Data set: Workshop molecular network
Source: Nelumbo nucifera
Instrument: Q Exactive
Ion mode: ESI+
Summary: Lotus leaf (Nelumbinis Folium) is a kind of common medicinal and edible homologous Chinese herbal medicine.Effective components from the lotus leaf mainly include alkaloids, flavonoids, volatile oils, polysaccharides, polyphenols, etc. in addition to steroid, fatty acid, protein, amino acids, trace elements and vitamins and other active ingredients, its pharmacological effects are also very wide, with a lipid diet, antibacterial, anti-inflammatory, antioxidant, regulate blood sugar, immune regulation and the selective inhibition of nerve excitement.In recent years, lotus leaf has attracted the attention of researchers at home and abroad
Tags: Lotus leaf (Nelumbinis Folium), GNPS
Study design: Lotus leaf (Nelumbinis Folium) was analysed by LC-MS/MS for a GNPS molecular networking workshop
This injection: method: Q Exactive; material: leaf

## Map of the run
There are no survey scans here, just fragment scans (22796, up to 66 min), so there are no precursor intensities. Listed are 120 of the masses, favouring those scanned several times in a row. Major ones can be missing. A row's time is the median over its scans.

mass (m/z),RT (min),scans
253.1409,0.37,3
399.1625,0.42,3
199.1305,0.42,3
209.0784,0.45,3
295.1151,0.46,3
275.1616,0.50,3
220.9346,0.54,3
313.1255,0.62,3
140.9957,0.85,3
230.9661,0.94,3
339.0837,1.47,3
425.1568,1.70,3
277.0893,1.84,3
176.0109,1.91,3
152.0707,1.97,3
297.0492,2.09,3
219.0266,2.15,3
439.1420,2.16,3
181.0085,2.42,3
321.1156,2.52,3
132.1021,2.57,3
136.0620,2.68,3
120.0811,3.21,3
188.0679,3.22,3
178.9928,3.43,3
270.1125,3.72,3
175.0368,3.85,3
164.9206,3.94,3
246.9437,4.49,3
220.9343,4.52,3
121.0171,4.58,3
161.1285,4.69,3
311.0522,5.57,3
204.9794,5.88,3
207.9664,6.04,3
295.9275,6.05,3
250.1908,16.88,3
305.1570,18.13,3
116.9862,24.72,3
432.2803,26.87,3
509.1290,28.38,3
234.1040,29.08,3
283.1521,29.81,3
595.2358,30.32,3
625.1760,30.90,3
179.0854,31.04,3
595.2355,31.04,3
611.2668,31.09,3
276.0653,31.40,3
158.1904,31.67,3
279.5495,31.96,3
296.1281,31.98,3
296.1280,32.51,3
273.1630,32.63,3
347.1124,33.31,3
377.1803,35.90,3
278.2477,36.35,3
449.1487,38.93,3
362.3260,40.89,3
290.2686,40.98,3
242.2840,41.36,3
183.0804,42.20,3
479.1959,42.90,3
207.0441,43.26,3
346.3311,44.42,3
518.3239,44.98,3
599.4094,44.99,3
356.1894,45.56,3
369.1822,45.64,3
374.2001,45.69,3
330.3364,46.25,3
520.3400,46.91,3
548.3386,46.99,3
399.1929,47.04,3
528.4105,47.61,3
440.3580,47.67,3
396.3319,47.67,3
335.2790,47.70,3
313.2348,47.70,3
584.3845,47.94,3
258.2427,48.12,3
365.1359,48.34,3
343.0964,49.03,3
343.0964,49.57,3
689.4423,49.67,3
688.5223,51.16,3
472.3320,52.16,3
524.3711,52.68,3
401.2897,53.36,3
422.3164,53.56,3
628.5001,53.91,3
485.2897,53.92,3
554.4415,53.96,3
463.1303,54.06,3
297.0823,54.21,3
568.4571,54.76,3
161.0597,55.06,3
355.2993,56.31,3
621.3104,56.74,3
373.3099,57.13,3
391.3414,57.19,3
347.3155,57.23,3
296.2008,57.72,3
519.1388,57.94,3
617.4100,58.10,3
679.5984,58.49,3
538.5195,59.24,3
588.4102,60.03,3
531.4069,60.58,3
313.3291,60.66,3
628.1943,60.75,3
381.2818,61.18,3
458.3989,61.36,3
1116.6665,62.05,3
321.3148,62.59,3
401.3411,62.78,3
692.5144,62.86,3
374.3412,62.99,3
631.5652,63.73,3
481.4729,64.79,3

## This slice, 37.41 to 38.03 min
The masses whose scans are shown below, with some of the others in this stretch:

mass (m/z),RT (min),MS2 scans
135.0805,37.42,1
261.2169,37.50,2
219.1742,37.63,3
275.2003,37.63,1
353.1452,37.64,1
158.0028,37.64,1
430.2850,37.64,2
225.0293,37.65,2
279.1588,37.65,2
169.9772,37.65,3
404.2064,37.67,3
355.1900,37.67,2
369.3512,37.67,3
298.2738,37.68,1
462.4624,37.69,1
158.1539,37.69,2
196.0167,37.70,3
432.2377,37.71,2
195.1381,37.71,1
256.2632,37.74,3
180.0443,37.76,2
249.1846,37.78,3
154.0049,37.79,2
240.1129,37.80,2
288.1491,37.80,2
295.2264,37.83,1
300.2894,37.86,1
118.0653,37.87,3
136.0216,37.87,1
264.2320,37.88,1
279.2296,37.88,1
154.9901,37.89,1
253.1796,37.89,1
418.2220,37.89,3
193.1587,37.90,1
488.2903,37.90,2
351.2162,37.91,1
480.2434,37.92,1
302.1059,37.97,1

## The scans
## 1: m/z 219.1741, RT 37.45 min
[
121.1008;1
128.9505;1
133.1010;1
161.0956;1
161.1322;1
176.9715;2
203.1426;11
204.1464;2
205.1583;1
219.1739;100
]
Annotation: Composition C15H23O+; not identified further.
Fragment ions: 219.1739 precursor; 205.1583 C14H21O+ (CH2 lost); 203.1426 C14H19O+ (CH4 lost); 161.1322 C12H17+ (C3H6O lost); 161.0956 C11H13O+ (C4H10 lost); 133.1010 C10H13+ (C5H10O lost); 121.1008 C9H13+ (C6H10O lost)
Chance of each structure for C15H24O2 [M+H-H2O]+: 3,5-Di-tert-butyl-4-hydroxybenzyl alcohol, CC(C)(C)c1cc(CO)cc(C(C)(C)C)c1O (0.29); 2,6-di-tert-butyl-4-methoxyphenol, COc1cc(C(C)(C)C)c(O)c(C(C)(C)C)c1 (0.05); not listed (0.66)

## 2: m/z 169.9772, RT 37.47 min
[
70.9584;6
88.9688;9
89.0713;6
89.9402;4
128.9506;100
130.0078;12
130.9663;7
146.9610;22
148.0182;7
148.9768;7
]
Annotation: Reads as inorganic or metal-containing ion.

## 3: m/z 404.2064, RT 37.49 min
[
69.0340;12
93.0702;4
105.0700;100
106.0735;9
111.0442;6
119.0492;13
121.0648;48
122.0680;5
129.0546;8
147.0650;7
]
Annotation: C22H30NO6+; most likely C22H26O6 as [M+NH4]+. No structure assigned.
Fragment ions: 147.0650 C6H11O4+; 129.0546 C6H9O3+; 121.0648 C8H9O+; 119.0492 C8H7O+; 111.0442 C6H7O2+; 105.0700 C8H9+; 93.0702 C7H9+; 69.0340 C4H5O+
Chance of each structure for C22H26O6 [M+NH4]+: Cc1ccc(C2OC3COC(c4ccc(C)cc4)OC3C(C(O)CO)O2)cc1 (0.47); Cc1ccc(C2OCC(C(O)C(O)C3COC(c4ccc(C)cc4)O3)O2)cc1 (0.09); Cc1ccccc1C1OC2COC(c3ccccc3C)OC2C(C(O)CO)O1 (0.04); Cc1ccc(C2OCC(C3OC(c4ccc(C)cc4)OC3C(O)CO)O2)cc1 (0.03); not listed (0.37)

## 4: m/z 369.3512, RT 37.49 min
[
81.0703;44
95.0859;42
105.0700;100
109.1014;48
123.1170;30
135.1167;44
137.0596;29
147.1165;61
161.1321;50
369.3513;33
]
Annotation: Composition C27H45+; not identified further. Class: Steroids and steroid derivatives.
Fragment ions: 369.3513 precursor; 161.1321 C12H17+; 147.1165 C11H15+; 135.1167 C10H15+; 123.1170 C9H15+; 109.1014 C8H13+; 105.0700 C8H9+; 95.0859 C7H11+; 81.0703 C6H9+

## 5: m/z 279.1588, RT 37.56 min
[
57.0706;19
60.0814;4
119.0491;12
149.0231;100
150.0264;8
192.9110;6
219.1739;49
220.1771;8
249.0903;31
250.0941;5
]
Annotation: C16H23O4+; most likely C16H22O4 as [M+H]+. No structure assigned. Class: Benzene and substituted derivatives.
Fragment ions: 149.0231 C8H5O3+ (C8H18O lost); 119.0491 C8H7O+ (C8H16O3 lost); 57.0706 C4H9+
Chance of each structure for C16H22O4 [M+H]+: Dibutyl phthalate, CCCCOC(=O)c1ccccc1C(=O)OCCCC (0.18); Diisobutyl phthalate, CC(C)COC(=O)c1ccccc1C(=O)OCC(C)C (0.06); MEHP, CCCCC(CC)COC(=O)c1ccccc1C(=O)O (0.03); not listed (0.73)

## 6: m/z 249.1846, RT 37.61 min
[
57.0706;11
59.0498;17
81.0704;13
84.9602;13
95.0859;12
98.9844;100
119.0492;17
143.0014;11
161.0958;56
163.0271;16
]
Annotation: C16H25O2+; most likely C16H24O2 as [M+H]+. No structure assigned.

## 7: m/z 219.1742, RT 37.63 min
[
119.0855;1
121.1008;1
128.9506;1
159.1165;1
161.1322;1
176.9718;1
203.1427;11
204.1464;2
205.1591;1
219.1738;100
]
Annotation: Composition C15H23O+; not identified further.
Fragment ions: 219.1738 precursor; 205.1591 C14H21O+ (CH2 lost); 203.1427 C14H19O+ (CH4 lost); 161.1322 C12H17+ (C3H6O lost); 159.1165 C12H15+ (C3H8O lost); 121.1008 C9H13+ (C6H10O lost); 119.0855 C9H11+ (C6H12O lost)
Chance of each structure for C15H24O2 [M+H-H2O]+: 3,5-Di-tert-butyl-4-hydroxybenzyl alcohol, CC(C)(C)c1cc(CO)cc(C(C)(C)C)c1O (0.29); 2,6-di-tert-butyl-4-methoxyphenol, COc1cc(C(C)(C)C)c(O)c(C(C)(C)C)c1 (0.05); not listed (0.66)

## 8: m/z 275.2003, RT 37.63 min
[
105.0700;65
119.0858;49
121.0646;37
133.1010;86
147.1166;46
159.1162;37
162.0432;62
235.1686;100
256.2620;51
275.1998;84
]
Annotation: Composition C18H27O2+; not identified further.
Fragment ions: 275.1998 precursor; 235.1686 C15H23O2+ (C3H4 lost); 159.1162 C12H15+ (C6H12O2 lost); 147.1166 C11H15+ (C7H12O2 lost); 133.1010 C10H13+ (C8H14O2 lost); 121.0646 C8H9O+ (C10H18O lost); 119.0858 C9H11+ (C9H16O2 lost); 105.0700 C8H9+ (C10H18O2 lost)

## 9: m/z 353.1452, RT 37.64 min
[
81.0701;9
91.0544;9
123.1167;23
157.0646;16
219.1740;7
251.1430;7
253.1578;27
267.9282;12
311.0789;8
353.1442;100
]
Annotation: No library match. No formula scored well. Low-mass fragments fit 157.0646 C11H9O+, 123.1167 C9H15+, 91.0544 C7H7+, 81.0701 C6H9+. Commonly read as 91.0544 (benzyl or tropylium), though other structures fit.

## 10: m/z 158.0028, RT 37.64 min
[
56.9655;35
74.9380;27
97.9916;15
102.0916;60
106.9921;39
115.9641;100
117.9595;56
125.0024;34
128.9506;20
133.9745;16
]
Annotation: Reads as inorganic or metal-containing ion.

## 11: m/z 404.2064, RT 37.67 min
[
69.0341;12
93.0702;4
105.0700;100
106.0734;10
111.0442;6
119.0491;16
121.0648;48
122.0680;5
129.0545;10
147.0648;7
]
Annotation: C22H30NO6+; most likely C22H26O6 as [M+NH4]+. No structure assigned.
Fragment ions: 147.0648 C6H11O4+; 129.0545 C6H9O3+; 121.0648 C8H9O+; 119.0491 C8H7O+; 111.0442 C6H7O2+; 105.0700 C8H9+; 93.0702 C7H9+; 69.0341 C4H5O+
Chance of each structure for C22H26O6 [M+NH4]+: Cc1ccc(C2OC3COC(c4ccc(C)cc4)OC3C(C(O)CO)O2)cc1 (0.47); Cc1ccc(C2OCC(C(O)C(O)C3COC(c4ccc(C)cc4)O3)O2)cc1 (0.09); Cc1ccccc1C1OC2COC(c3ccccc3C)OC2C(C(O)CO)O1 (0.04); Cc1ccc(C2OCC(C3OC(c4ccc(C)cc4)OC3C(O)CO)O2)cc1 (0.03); not listed (0.37)

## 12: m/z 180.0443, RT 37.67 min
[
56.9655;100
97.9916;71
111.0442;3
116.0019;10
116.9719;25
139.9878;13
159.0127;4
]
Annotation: Reads as calcium adduct ion (CaC6H10N3O+).

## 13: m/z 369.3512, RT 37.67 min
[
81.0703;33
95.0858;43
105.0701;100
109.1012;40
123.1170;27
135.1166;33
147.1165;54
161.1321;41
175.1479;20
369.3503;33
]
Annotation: Composition C27H45+; not identified further.
Fragment ions: 369.3503 precursor; 175.1479 C13H19+ (C14H26 lost); 161.1321 C12H17+; 147.1165 C11H15+; 135.1166 C10H15+; 123.1170 C9H15+; 109.1012 C8H13+; 105.0701 C8H9+; 95.0858 C7H11+; 81.0703 C6H9+

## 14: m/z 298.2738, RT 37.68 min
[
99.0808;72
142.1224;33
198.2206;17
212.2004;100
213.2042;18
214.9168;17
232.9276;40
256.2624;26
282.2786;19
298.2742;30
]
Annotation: Composition C18H36NO2+; not identified further.
Fragment ions: 298.2742 precursor; 212.2004 C13H26NO+ (C5H10O lost); 142.1224 C8H16NO+ (C10H20O lost); 99.0808 C6H11O+ (C12H25NO lost)

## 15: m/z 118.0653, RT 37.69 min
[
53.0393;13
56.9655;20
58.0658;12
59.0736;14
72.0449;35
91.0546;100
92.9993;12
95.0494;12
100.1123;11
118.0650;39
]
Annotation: Composition C8H8N+; not identified further.

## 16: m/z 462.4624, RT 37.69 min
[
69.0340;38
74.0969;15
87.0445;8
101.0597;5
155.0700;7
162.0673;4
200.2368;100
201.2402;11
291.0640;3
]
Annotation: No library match. No formula scored well. Low-mass fragments fit 155.0700 C8H11O3+, 87.0445 C4H7O2+, 74.0969 C4H12N+, 69.0340 C4H5O+.

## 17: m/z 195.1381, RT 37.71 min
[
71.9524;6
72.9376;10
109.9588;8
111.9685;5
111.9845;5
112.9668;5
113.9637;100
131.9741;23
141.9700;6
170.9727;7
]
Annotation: C12H19O2+; most likely C12H18O2 as [M+H]+. No structure assigned. Much of the strong signal is not assigned to this ion.

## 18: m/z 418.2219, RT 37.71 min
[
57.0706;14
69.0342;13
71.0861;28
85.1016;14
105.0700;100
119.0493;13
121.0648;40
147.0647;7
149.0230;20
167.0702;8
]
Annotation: Ion formula probably C23H32NO6+.
Fragment ions: 167.0702 C9H11O3+; 149.0230 C8H5O3+; 147.0647 C6H11O4+; 121.0648 C8H9O+; 119.0493 C8H7O+; 105.0700 C8H9+; 85.1016 C6H13+; 71.0861 C5H11+; 69.0342 C4H5O+; 57.0706 C4H9+

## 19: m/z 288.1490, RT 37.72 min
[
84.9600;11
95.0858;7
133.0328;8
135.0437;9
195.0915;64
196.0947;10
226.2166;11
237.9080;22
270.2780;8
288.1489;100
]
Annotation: Tentatively C.I. Basic Red 9, N=C1C=CC(=C(c2ccc(N)cc2)c2ccc(N)cc2)C=C1 or a related isomer (C19H17N3, [M+H]+).

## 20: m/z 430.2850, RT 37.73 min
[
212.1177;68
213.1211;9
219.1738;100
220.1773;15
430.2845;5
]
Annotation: Ion formula probably C28H36N3O+.
Fragment ions: 430.2845 precursor; 219.1738 C15H23O+; 212.1177 C13H14N3+
Chance of each structure for C28H35N3O [M+H]+: CC(C)(C)c1cc(CNC(=Nc2ccccc2)Nc2ccccc2)cc(C(C)(C)C)c1O (in silico) (0.13); not listed (0.87)

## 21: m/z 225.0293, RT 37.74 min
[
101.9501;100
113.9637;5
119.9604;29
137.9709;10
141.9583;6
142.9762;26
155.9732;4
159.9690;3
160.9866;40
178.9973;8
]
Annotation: Reads as inorganic or metal-containing ion.

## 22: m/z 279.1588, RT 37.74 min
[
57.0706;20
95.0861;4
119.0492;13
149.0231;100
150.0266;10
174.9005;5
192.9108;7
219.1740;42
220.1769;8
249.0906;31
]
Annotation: C16H23O4+; most likely C16H22O4 as [M+H]+. No structure assigned. Class: Benzene and substituted derivatives.
Fragment ions: 149.0231 C8H5O3+ (C8H18O lost); 119.0492 C8H7O+ (C8H16O3 lost); 95.0861 C7H11+ (C9H12O4 lost); 57.0706 C4H9+
Chance of each structure for C16H22O4 [M+H]+: Dibutyl phthalate, CCCCOC(=O)c1ccccc1C(=O)OCCCC (0.18); Diisobutyl phthalate, CC(C)COC(=O)c1ccccc1C(=O)OCC(C)C (0.06); MEHP, CCCCC(CC)COC(=O)c1ccccc1C(=O)O (0.03); not listed (0.73)

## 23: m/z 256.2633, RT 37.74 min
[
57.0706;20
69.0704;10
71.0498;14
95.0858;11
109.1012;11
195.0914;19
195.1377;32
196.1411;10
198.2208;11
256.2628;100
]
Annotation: Ion formula probably C16H34NO+.

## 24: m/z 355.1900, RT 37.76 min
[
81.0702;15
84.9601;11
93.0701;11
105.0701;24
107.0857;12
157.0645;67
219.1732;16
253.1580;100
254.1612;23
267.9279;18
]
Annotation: C22H27O4+; most likely C22H26O4 as [M+H]+. No structure assigned.

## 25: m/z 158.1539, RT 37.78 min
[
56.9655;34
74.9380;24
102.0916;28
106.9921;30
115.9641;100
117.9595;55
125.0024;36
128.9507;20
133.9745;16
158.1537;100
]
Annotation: Ion formula probably C9H20NO+. This spectrum alone may not be enough to confirm it. Much of the strong signal is not assigned to this ion.

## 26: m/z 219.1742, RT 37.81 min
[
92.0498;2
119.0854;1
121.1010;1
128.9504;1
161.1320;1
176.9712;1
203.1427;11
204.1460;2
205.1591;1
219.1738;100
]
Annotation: Composition C15H23O+; not identified further.
Fragment ions: 219.1738 precursor; 205.1591 C14H21O+ (CH2 lost); 203.1427 C14H19O+ (CH4 lost); 161.1320 C12H17+ (C3H6O lost); 121.1010 C9H13+ (C6H10O lost); 119.0854 C9H11+ (C6H12O lost)
Chance of each structure for C15H24O2 [M+H-H2O]+: 3,5-Di-tert-butyl-4-hydroxybenzyl alcohol, CC(C)(C)c1cc(CO)cc(C(C)(C)C)c1O (0.29); 2,6-di-tert-butyl-4-methoxyphenol, COc1cc(C(C)(C)C)c(O)c(C(C)(C)C)c1 (0.05); not listed (0.66)

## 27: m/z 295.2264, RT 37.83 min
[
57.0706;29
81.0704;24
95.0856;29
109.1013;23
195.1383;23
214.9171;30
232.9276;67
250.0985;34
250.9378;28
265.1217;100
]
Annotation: C18H31O3+; most likely C18H30O3 as [M+H]+. No structure assigned.

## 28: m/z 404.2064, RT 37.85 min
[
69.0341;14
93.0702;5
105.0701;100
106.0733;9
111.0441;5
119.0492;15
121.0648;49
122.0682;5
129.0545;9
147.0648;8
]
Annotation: Composition C22H30NO6+; not identified further.
Fragment ions: 147.0648 C6H11O4+; 129.0545 C6H9O3+; 121.0648 C8H9O+; 119.0492 C8H7O+; 111.0441 C6H7O2+; 105.0701 C8H9+; 93.0702 C7H9+; 69.0341 C4H5O+

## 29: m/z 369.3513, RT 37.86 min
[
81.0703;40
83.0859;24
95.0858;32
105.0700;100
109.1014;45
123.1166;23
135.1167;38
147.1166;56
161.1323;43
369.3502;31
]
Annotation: Composition C27H45+; not identified further. Class: Steroids and steroid derivatives.
Fragment ions: 369.3502 precursor; 161.1323 C12H17+; 147.1166 C11H15+; 135.1167 C10H15+; 123.1166 C9H15+; 109.1014 C8H13+; 105.0700 C8H9+; 95.0858 C7H11+; 83.0859 C6H11+; 81.0703 C6H9+

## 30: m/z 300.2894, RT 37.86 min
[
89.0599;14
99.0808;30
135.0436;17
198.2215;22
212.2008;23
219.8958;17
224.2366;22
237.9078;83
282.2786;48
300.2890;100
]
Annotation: Composition C18H38NO2+; not identified further.

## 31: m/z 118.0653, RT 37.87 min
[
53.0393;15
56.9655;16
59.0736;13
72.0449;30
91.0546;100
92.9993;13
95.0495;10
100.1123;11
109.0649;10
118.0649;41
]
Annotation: Composition C8H8N+; not identified further.
Fragment ions: 118.0649 precursor; 91.0546 C7H7+ (HCN lost); 53.0393 C4H5+ (C4H3N lost)

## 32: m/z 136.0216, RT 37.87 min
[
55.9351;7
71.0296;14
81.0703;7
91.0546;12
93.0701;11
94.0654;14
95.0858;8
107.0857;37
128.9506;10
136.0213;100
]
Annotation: Ion formula probably C7H6NS+. This spectrum alone may not be enough to confirm it.

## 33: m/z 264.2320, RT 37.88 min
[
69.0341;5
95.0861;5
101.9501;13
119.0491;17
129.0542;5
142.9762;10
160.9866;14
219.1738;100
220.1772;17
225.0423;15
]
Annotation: Composition C17H30NO+; not identified further.
Fragment ions: 219.1738 C15H23O+ (C2H7N lost); 119.0491 C8H7O+; 95.0861 C7H11+ (C10H19NO lost); 69.0341 C4H5O+ (C13H25N lost)

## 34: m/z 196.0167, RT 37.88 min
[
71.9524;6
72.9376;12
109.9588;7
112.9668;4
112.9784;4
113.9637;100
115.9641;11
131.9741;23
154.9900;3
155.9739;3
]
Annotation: Reads as inorganic or metal-containing ion.

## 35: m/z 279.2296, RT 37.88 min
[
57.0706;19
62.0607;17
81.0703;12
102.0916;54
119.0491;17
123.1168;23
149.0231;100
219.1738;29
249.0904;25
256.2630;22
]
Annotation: Ion formula probably C16H32NaO2+. Another ion of the same compound would help confirm this. Much of the strong signal is not assigned to this ion.

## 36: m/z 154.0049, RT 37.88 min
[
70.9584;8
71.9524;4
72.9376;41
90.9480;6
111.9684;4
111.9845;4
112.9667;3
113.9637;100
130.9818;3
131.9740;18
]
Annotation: Reads as inorganic or metal-containing ion.

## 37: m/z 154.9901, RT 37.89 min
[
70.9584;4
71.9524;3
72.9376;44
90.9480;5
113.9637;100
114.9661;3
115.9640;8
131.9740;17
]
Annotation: Reads as inorganic or metal-containing ion.

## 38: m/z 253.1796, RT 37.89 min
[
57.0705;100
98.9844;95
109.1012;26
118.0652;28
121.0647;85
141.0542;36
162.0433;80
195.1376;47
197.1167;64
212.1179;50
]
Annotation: C15H25O3+; most likely C15H24O3 as [M+H]+. No structure assigned.
Fragment ions: 197.1167 C11H17O3+ (C4H8 lost); 195.1376 C12H19O2+ (C3H6O lost); 141.0542 C7H9O3+ (C8H16 lost); 121.0647 C8H9O+ (C7H16O2 lost); 109.1012 C8H13+ (C7H12O3 lost); 57.0705 C4H9+ (C11H16O3 lost)

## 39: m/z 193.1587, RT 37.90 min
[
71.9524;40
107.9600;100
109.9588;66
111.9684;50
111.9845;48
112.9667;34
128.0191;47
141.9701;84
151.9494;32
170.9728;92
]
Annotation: Ion formula probably C13H21O+. May be an in-source fragment. Much of the strong signal is not assigned to this ion.

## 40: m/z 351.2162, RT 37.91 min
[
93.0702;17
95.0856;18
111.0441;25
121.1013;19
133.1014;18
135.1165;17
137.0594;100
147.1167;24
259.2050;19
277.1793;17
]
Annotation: Composition C20H31O5+; not identified further.
Fragment ions: 277.1793 C17H25O3+ (C3H6O2 lost); 259.2050 C18H27O+ (C2H4O4 lost); 147.1167 C11H15+; 137.0594 C8H9O2+; 135.1165 C10H15+; 133.1014 C10H13+; 121.1013 C9H13+; 111.0441 C6H7O2+; 95.0856 C7H11+; 93.0702 C7H9+

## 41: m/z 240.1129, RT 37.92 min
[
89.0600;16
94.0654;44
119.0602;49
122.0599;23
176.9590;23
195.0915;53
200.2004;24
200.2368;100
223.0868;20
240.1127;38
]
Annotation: C14H14N3O+; most likely C14H13N3O as [M+H]+. No structure assigned.
Fragment ions: 240.1127 precursor; 223.0868 C14H11N2O+ (NH3 lost); 195.0915 C13H11N2+ (CH3NO lost); 122.0599 C7H8NO+ (C7H6N2 lost); 119.0602 C7H7N2+ (C7H7NO lost); 94.0654 C6H8N+ (C8H6N2O lost)

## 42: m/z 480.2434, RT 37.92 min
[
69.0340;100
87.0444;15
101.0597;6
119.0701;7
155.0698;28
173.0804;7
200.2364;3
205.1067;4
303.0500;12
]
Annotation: C21H38NO11+; most likely C21H34O11 as [M+NH4]+. No structure assigned. Class: Carboxylic acids and derivatives.
Fragment ions: 205.1067 C9H17O5+; 173.0804 C8H13O4+; 155.0698 C8H11O3+; 119.0701 C5H11O3+; 101.0597 C5H9O2+; 87.0444 C4H7O2+; 69.0340 C4H5O+
Chance of each structure for C21H34O11 [M+NH4]+: COC(=O)CC(C)OC(=O)CC(C)OC(=O)CC(C)OC(=O)CC(C)OC(=O)CC(C)O (in silico) (0.20); not listed (0.80)

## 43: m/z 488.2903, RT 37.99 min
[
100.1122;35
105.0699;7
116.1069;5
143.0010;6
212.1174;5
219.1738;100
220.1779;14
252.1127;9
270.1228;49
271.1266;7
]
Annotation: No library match. No formula scored well. Low-mass fragments fit 116.1069 C6H14NO+, 105.0699 C8H9+, 100.1122 C6H14N+.

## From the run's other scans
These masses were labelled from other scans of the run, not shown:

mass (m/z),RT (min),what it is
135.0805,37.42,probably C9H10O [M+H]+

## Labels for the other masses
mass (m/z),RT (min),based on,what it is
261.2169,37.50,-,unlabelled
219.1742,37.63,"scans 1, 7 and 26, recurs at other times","C15H23O+ (perhaps background, or a peak's tail)"
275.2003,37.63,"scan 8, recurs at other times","C18H27O2+ (perhaps background, or a peak's tail)"
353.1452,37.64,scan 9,unlabelled
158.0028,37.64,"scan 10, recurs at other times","probably an inorganic or metal-containing ion (perhaps background, or a peak's tail)"
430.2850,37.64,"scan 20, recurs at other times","tentatively C28H36N3O+ (perhaps background, or a peak's tail)"
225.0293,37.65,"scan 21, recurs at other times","probably an inorganic or metal-containing ion (perhaps background, or a peak's tail)"
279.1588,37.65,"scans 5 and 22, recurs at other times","probably C16H22O4 [M+H]+ (perhaps background, or a peak's tail)"
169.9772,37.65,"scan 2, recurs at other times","probably an inorganic or metal-containing ion (perhaps background, or a peak's tail)"
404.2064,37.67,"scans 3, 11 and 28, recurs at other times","probably C22H26O6 [M+NH4]+ (perhaps background, or a peak's tail)"
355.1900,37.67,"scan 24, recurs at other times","probably C22H26O4 [M+H]+ (perhaps background, or a peak's tail)"
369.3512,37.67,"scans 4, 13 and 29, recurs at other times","C27H45+ (perhaps background, or a peak's tail)"
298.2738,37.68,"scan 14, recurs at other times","C18H36NO2+ (perhaps background, or a peak's tail)"
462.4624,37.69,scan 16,unlabelled
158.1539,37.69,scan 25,tentatively C9H20NO+ (the spectrum may be mixed)
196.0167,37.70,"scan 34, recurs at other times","probably an inorganic or metal-containing ion (perhaps background, or a peak's tail)"
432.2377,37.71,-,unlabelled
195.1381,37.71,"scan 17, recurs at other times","probably C12H18O2 [M+H]+ (the spectrum may be mixed) (perhaps background, or a peak's tail)"
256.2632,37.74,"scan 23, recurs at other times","tentatively C16H34NO+ (perhaps background, or a peak's tail)"
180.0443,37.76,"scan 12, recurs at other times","probably a calcium adduct ion (perhaps background, or a peak's tail)"
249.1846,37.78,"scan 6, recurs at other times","probably C16H24O2 [M+H]+ (perhaps background, or a peak's tail)"
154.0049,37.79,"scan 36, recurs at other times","probably an inorganic or metal-containing ion (perhaps background, or a peak's tail)"
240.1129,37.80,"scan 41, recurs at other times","probably C14H13N3O [M+H]+ (perhaps background, or a peak's tail)"
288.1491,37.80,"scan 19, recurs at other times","tentatively C.I. Basic Red 9 or an isomer, C19H17N3 [M+H]+, usually a lab contaminant (perhaps background, or a peak's tail)"
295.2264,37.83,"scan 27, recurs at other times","probably C18H30O3 [M+H]+ (perhaps background, or a peak's tail)"
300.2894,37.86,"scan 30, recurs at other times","probably C18H38NO2+ (perhaps background, or a peak's tail)"
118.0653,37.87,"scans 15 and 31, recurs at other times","probably C8H8N+ (perhaps background, or a peak's tail)"
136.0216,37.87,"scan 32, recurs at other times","tentatively C7H6NS+ (perhaps background, or a peak's tail)"
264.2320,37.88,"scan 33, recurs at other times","C17H30NO+ (perhaps background, or a peak's tail)"
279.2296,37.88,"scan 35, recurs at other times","tentatively C16H32NaO2+ (the spectrum may be mixed) (perhaps background, or a peak's tail)"
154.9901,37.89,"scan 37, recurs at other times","probably an inorganic or metal-containing ion (perhaps background, or a peak's tail)"
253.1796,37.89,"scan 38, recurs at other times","probably C15H24O3 [M+H]+ (perhaps background, or a peak's tail)"
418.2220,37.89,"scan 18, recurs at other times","tentatively C23H32NO6+ (perhaps background, or a peak's tail)"
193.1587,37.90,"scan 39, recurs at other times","tentatively C13H21O+ (the spectrum may be mixed) (perhaps background, or a peak's tail)"
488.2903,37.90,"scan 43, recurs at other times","unlabelled (perhaps background, or a peak's tail)"
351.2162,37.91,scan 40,C20H31O5+
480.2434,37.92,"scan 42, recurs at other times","probably C21H34O11 [M+NH4]+ (perhaps background, or a peak's tail)"
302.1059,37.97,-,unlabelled